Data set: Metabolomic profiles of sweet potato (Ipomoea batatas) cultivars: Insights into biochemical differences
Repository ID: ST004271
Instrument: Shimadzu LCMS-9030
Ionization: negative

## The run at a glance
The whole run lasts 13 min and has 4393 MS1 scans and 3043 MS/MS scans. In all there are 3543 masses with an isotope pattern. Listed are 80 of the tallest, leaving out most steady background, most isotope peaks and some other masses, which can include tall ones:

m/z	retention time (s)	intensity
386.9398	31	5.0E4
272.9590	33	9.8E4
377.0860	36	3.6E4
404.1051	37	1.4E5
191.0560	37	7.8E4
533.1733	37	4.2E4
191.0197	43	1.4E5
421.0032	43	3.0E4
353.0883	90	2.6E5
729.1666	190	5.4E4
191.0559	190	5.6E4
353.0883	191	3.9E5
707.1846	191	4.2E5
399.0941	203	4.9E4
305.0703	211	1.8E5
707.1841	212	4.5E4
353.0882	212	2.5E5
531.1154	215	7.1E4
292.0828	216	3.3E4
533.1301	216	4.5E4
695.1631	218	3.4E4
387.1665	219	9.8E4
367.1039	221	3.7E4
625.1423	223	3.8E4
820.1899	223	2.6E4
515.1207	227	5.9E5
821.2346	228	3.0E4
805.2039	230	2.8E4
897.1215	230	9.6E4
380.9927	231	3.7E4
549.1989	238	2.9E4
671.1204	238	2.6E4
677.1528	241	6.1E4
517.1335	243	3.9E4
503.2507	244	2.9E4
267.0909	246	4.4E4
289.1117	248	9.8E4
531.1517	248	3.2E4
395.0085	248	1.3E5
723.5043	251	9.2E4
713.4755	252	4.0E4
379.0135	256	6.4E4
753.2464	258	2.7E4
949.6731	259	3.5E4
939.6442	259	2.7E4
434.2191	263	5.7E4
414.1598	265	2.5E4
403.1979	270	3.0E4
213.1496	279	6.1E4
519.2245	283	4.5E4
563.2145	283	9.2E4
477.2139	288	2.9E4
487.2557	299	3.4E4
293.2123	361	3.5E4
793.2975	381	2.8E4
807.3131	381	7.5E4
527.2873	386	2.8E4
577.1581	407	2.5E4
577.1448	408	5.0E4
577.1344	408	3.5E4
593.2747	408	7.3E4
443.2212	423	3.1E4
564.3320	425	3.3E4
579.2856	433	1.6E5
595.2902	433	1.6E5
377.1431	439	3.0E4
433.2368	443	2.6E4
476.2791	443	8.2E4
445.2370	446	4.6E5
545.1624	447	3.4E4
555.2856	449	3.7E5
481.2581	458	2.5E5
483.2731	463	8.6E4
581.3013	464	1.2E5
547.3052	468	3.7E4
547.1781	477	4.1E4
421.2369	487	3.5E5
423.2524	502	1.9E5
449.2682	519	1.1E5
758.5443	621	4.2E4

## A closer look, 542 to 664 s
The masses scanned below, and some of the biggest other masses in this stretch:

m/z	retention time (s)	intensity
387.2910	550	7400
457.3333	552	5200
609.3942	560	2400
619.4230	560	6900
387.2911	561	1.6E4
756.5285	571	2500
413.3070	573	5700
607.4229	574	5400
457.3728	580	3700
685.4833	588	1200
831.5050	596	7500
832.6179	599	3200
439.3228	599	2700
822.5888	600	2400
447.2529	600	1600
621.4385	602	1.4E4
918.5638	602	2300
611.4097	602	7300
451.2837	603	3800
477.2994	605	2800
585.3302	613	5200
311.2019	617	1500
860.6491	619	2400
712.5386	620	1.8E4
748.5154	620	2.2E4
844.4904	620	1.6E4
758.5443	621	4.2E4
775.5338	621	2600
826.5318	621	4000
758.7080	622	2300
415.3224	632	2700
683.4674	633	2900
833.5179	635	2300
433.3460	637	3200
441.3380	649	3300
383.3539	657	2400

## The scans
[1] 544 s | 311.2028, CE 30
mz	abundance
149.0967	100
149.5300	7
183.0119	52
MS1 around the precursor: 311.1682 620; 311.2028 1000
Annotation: C21H27O2-; most likely C21H28O2 as [M-H]-. No structure assigned. Class: Benzene and substituted derivatives.
Peaks:
- 149.0967 C10H13O-
Possible structures for C21H28O2 [M-H]- (probability):
- 2-[(3,5-diethyl-2-hydroxyphenyl)methyl]-4,6-diethylphenol, CCc1cc(CC)c(O)c(Cc2cc(CC)cc(CC)c2O)c1, p=10%
- Cc1cc(Cc2cc(C)c(C(C)C)cc2O)c(O)cc1C(C)C, p=7%
- 2-tert-butyl-6-[(3-tert-butyl-2-hydroxyphenyl)methyl]phenol, CC(C)(C)c1cccc(Cc2cccc(C(C)(C)C)c2O)c1O, p=6%
- 4-tert-butyl-2-[(5-tert-butyl-2-hydroxyphenyl)methyl]phenol, CC(C)(C)c1ccc(O)c(Cc2cc(C(C)(C)C)ccc2O)c1, p=6%
- something else, p=71%

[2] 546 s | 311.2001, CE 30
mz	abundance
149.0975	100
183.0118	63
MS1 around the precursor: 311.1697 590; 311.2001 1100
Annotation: C21H27O2-; most likely C21H28O2 as [M-H]-. No structure assigned. Class: Benzene and substituted derivatives.
Peaks:
- 149.0975 C10H13O-
Possible structures for C21H28O2 [M-H]- (probability):
- 2-[(3,5-diethyl-2-hydroxyphenyl)methyl]-4,6-diethylphenol, CCc1cc(CC)c(O)c(Cc2cc(CC)cc(CC)c2O)c1, p=10%
- Cc1cc(Cc2cc(C)c(C(C)C)cc2O)c(O)cc1C(C)C, p=7%
- 2-tert-butyl-6-[(3-tert-butyl-2-hydroxyphenyl)methyl]phenol, CC(C)(C)c1cccc(Cc2cccc(C(C)(C)C)c2O)c1O, p=6%
- 4-tert-butyl-2-[(5-tert-butyl-2-hydroxyphenyl)methyl]phenol, CC(C)(C)c1ccc(O)c(Cc2cc(C(C)(C)C)ccc2O)c1, p=6%
- something else, p=71%

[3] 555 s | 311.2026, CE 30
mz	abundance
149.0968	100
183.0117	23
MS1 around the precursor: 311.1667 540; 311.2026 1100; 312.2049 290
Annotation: C21H27O2-; most likely C21H28O2 as [M-H]-. No structure assigned. Class: Benzene and substituted derivatives.
Peaks:
- 149.0968 C10H13O-
Possible structures for C21H28O2 [M-H]- (probability):
- 2-[(3,5-diethyl-2-hydroxyphenyl)methyl]-4,6-diethylphenol, CCc1cc(CC)c(O)c(Cc2cc(CC)cc(CC)c2O)c1, p=10%
- Cc1cc(Cc2cc(C)c(C(C)C)cc2O)c(O)cc1C(C)C, p=7%
- 2-tert-butyl-6-[(3-tert-butyl-2-hydroxyphenyl)methyl]phenol, CC(C)(C)c1cccc(Cc2cccc(C(C)(C)C)c2O)c1O, p=6%
- 4-tert-butyl-2-[(5-tert-butyl-2-hydroxyphenyl)methyl]phenol, CC(C)(C)c1ccc(O)c(Cc2cc(C(C)(C)C)ccc2O)c1, p=6%
- something else, p=71%

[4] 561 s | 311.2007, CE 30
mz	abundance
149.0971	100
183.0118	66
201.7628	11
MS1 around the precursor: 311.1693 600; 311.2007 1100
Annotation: C21H27O2-; most likely C21H28O2 as [M-H]-. No structure assigned. Class: Benzene and substituted derivatives. A better scan would help confirm this.
Peaks:
- 149.0971 C10H13O-

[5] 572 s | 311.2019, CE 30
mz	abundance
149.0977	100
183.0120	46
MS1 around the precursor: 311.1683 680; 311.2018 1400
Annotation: C21H27O2-; most likely C21H28O2 as [M-H]-. No structure assigned. Class: Benzene and substituted derivatives.
Peaks:
- 149.0977 C10H13O-
Possible structures for C21H28O2 [M-H]- (probability):
- 2-[(3,5-diethyl-2-hydroxyphenyl)methyl]-4,6-diethylphenol, CCc1cc(CC)c(O)c(Cc2cc(CC)cc(CC)c2O)c1, p=10%
- Cc1cc(Cc2cc(C)c(C(C)C)cc2O)c(O)cc1C(C)C, p=7%
- 2-tert-butyl-6-[(3-tert-butyl-2-hydroxyphenyl)methyl]phenol, CC(C)(C)c1cccc(Cc2cccc(C(C)(C)C)c2O)c1O, p=6%
- 4-tert-butyl-2-[(5-tert-butyl-2-hydroxyphenyl)methyl]phenol, CC(C)(C)c1ccc(O)c(Cc2cc(C(C)(C)C)ccc2O)c1, p=6%
- something else, p=71%

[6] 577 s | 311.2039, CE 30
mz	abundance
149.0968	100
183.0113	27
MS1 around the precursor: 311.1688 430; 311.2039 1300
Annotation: C21H27O2-; most likely C21H28O2 as [M-H]-. No structure assigned. Class: Benzene and substituted derivatives.
Peaks:
- 149.0968 C10H13O-
Possible structures for C21H28O2 [M-H]- (probability):
- 2-[(3,5-diethyl-2-hydroxyphenyl)methyl]-4,6-diethylphenol, CCc1cc(CC)c(O)c(Cc2cc(CC)cc(CC)c2O)c1, p=10%
- Cc1cc(Cc2cc(C)c(C(C)C)cc2O)c(O)cc1C(C)C, p=7%
- 2-tert-butyl-6-[(3-tert-butyl-2-hydroxyphenyl)methyl]phenol, CC(C)(C)c1cccc(Cc2cccc(C(C)(C)C)c2O)c1O, p=6%
- 4-tert-butyl-2-[(5-tert-butyl-2-hydroxyphenyl)methyl]phenol, CC(C)(C)c1ccc(O)c(Cc2cc(C(C)(C)C)ccc2O)c1, p=6%
- something else, p=71%

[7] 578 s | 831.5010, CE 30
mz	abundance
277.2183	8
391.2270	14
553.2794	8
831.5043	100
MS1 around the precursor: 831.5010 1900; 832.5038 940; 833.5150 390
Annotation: Ion formula C43H76O13P-; adduct and structure open. Class: Glycerophospholipids.
Peaks:
- 831.5043 C43H76O13P- precursor
- 553.2794 C25H46O11P-
- 391.2270 C26H31O3-

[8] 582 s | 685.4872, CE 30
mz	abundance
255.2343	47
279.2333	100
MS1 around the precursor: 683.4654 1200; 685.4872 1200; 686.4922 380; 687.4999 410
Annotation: C38H70O8P-; most likely C38H71O8P as [M-H]-. No structure assigned. Class: Glycerophospholipids.
Peaks:
- 279.2333 C18H31O2-

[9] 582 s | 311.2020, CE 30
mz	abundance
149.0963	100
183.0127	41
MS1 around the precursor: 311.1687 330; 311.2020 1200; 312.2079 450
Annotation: C21H27O2-; most likely C21H28O2 as [M-H]-. No structure assigned. Class: Benzene and substituted derivatives.
Peaks:
- 149.0963 C10H13O-
Possible structures for C21H28O2 [M-H]- (probability):
- 2-[(3,5-diethyl-2-hydroxyphenyl)methyl]-4,6-diethylphenol, CCc1cc(CC)c(O)c(Cc2cc(CC)cc(CC)c2O)c1, p=10%
- Cc1cc(Cc2cc(C)c(C(C)C)cc2O)c(O)cc1C(C)C, p=7%
- 2-tert-butyl-6-[(3-tert-butyl-2-hydroxyphenyl)methyl]phenol, CC(C)(C)c1cccc(Cc2cccc(C(C)(C)C)c2O)c1O, p=6%
- 4-tert-butyl-2-[(5-tert-butyl-2-hydroxyphenyl)methyl]phenol, CC(C)(C)c1ccc(O)c(Cc2cc(C(C)(C)C)ccc2O)c1, p=6%
- something else, p=71%

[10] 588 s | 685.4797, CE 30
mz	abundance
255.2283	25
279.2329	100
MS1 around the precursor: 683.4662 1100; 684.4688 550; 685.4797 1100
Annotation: C38H70O8P-; most likely C38H71O8P as [M-H]-. No structure assigned. Class: Glycerophospholipids.
Peaks:
- 279.2329 C18H31O2-

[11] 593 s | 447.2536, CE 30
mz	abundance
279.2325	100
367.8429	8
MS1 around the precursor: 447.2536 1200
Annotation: Tentatively CCCCCC=CCC=CCCCCCCCC(=O)OCC(O)COP(=O)(O)OC or a related isomer (C22H41O7P, [M-H]-). Class: Glycerophospholipids. A better scan would help confirm this.
Peaks:
- 279.2325 C18H31O2-

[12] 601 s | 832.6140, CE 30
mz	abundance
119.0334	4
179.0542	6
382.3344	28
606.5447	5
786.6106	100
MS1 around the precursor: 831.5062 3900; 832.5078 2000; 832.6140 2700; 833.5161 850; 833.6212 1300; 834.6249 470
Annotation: Ion formula C45H86NO12-; adduct and structure open. Class: Fatty Acyls.
Peaks:
- 786.6106 C44H84NO10-
- 606.5447 C38H72NO4-

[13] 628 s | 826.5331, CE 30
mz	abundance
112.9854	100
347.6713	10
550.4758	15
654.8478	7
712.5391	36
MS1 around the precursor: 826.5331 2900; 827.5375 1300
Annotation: Ion formula C42H75F3NO11-; adduct and structure open. Class: Sphingolipids. Another ion of the same compound would help confirm this.
Peaks:
- 112.9854 C2F3O2-

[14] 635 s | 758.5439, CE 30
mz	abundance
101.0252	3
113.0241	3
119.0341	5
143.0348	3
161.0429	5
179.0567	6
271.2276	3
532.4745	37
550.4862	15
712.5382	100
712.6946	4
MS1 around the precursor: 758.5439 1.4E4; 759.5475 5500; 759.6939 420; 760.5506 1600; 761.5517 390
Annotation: Ion formula C41H76NO11-; adduct and structure open. Class: Sphingolipids.
Peaks:
- 712.5382 C40H74NO9-
- 532.4745 C34H62NO3-
- 179.0567 C6H11O6-
- 119.0341 C4H7O4-

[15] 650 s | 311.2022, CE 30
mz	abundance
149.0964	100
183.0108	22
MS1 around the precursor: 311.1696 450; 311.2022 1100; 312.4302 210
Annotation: C21H27O2-; most likely C21H28O2 as [M-H]-. No structure assigned. Class: Benzene and substituted derivatives.
Peaks:
- 149.0964 C10H13O-
Possible structures for C21H28O2 [M-H]- (probability):
- 2-[(3,5-diethyl-2-hydroxyphenyl)methyl]-4,6-diethylphenol, CCc1cc(CC)c(O)c(Cc2cc(CC)cc(CC)c2O)c1, p=10%
- Cc1cc(Cc2cc(C)c(C(C)C)cc2O)c(O)cc1C(C)C, p=7%
- 2-tert-butyl-6-[(3-tert-butyl-2-hydroxyphenyl)methyl]phenol, CC(C)(C)c1cccc(Cc2cccc(C(C)(C)C)c2O)c1O, p=6%
- 4-tert-butyl-2-[(5-tert-butyl-2-hydroxyphenyl)methyl]phenol, CC(C)(C)c1ccc(O)c(Cc2cc(C(C)(C)C)ccc2O)c1, p=6%
- something else, p=71%

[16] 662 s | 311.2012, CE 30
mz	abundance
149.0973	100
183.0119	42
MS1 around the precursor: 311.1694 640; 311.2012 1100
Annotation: C21H27O2-; most likely C21H28O2 as [M-H]-. No structure assigned. Class: Benzene and substituted derivatives.
Peaks:
- 149.0973 C10H13O-
Possible structures for C21H28O2 [M-H]- (probability):
- 2-[(3,5-diethyl-2-hydroxyphenyl)methyl]-4,6-diethylphenol, CCc1cc(CC)c(O)c(Cc2cc(CC)cc(CC)c2O)c1, p=10%
- Cc1cc(Cc2cc(C)c(C(C)C)cc2O)c(O)cc1C(C)C, p=7%
- 2-tert-butyl-6-[(3-tert-butyl-2-hydroxyphenyl)methyl]phenol, CC(C)(C)c1cccc(Cc2cccc(C(C)(C)C)c2O)c1O, p=6%
- 4-tert-butyl-2-[(5-tert-butyl-2-hydroxyphenyl)methyl]phenol, CC(C)(C)c1ccc(O)c(Cc2cc(C(C)(C)C)ccc2O)c1, p=6%
- something else, p=71%

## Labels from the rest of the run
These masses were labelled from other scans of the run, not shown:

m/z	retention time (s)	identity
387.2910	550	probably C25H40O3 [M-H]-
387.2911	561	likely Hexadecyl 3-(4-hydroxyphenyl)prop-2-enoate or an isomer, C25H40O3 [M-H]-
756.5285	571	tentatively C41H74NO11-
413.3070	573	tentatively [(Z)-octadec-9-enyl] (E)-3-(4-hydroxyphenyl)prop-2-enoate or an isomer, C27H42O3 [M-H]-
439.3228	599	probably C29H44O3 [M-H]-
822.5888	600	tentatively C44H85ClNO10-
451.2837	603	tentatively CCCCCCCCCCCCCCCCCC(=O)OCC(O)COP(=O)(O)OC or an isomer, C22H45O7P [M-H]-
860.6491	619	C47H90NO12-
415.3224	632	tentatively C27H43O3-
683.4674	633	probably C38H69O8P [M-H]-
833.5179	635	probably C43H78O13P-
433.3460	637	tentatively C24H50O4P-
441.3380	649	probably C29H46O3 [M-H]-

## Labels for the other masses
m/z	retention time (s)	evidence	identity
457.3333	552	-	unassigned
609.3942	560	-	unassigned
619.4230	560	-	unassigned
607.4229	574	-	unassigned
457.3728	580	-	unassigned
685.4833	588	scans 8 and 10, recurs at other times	probably C38H71O8P [M-H]- (perhaps background, or a peak's tail)
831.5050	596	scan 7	C43H76O13P-
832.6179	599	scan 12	C45H86NO12-
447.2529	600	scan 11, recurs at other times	tentatively CCCCCC=CCC=CCCCCCCCC(=O)OCC(O)COP(=O)(O)OC or an isomer, C22H41O7P [M-H]- (perhaps background, or a peak's tail)
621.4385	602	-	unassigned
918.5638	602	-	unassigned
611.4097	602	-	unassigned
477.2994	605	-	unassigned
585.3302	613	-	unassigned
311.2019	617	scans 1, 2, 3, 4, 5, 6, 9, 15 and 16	probably C21H28O2 [M-H]-
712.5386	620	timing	probably [M-H]- of the molecule that gives 758.5443 (C40H75NO9)
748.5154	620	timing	probably [M+Cl]- of the molecule that gives 758.5443 (C40H75NO9)
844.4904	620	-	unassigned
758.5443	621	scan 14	C41H76NO11-, which with 712.5386, 748.5154 and 775.5338 fits [M+HCOO]- of C40H75NO9
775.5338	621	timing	probably [M+NO3]- of the molecule that gives 758.5443 (C40H75NO9)
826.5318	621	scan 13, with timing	probably C42H75F3NO11-, though it may just be [M+HCOO+HCOONa]- of the molecule that gives 758.5443 (C40H75NO9)
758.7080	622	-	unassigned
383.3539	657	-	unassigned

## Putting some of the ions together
- At 621 s, 4 masses probably come from one molecule, C40H75NO9: 758.5443 [M+HCOO]-, 712.5386 [M-H]-, 748.5154 [M+Cl]- and 775.5338 [M+NO3]-.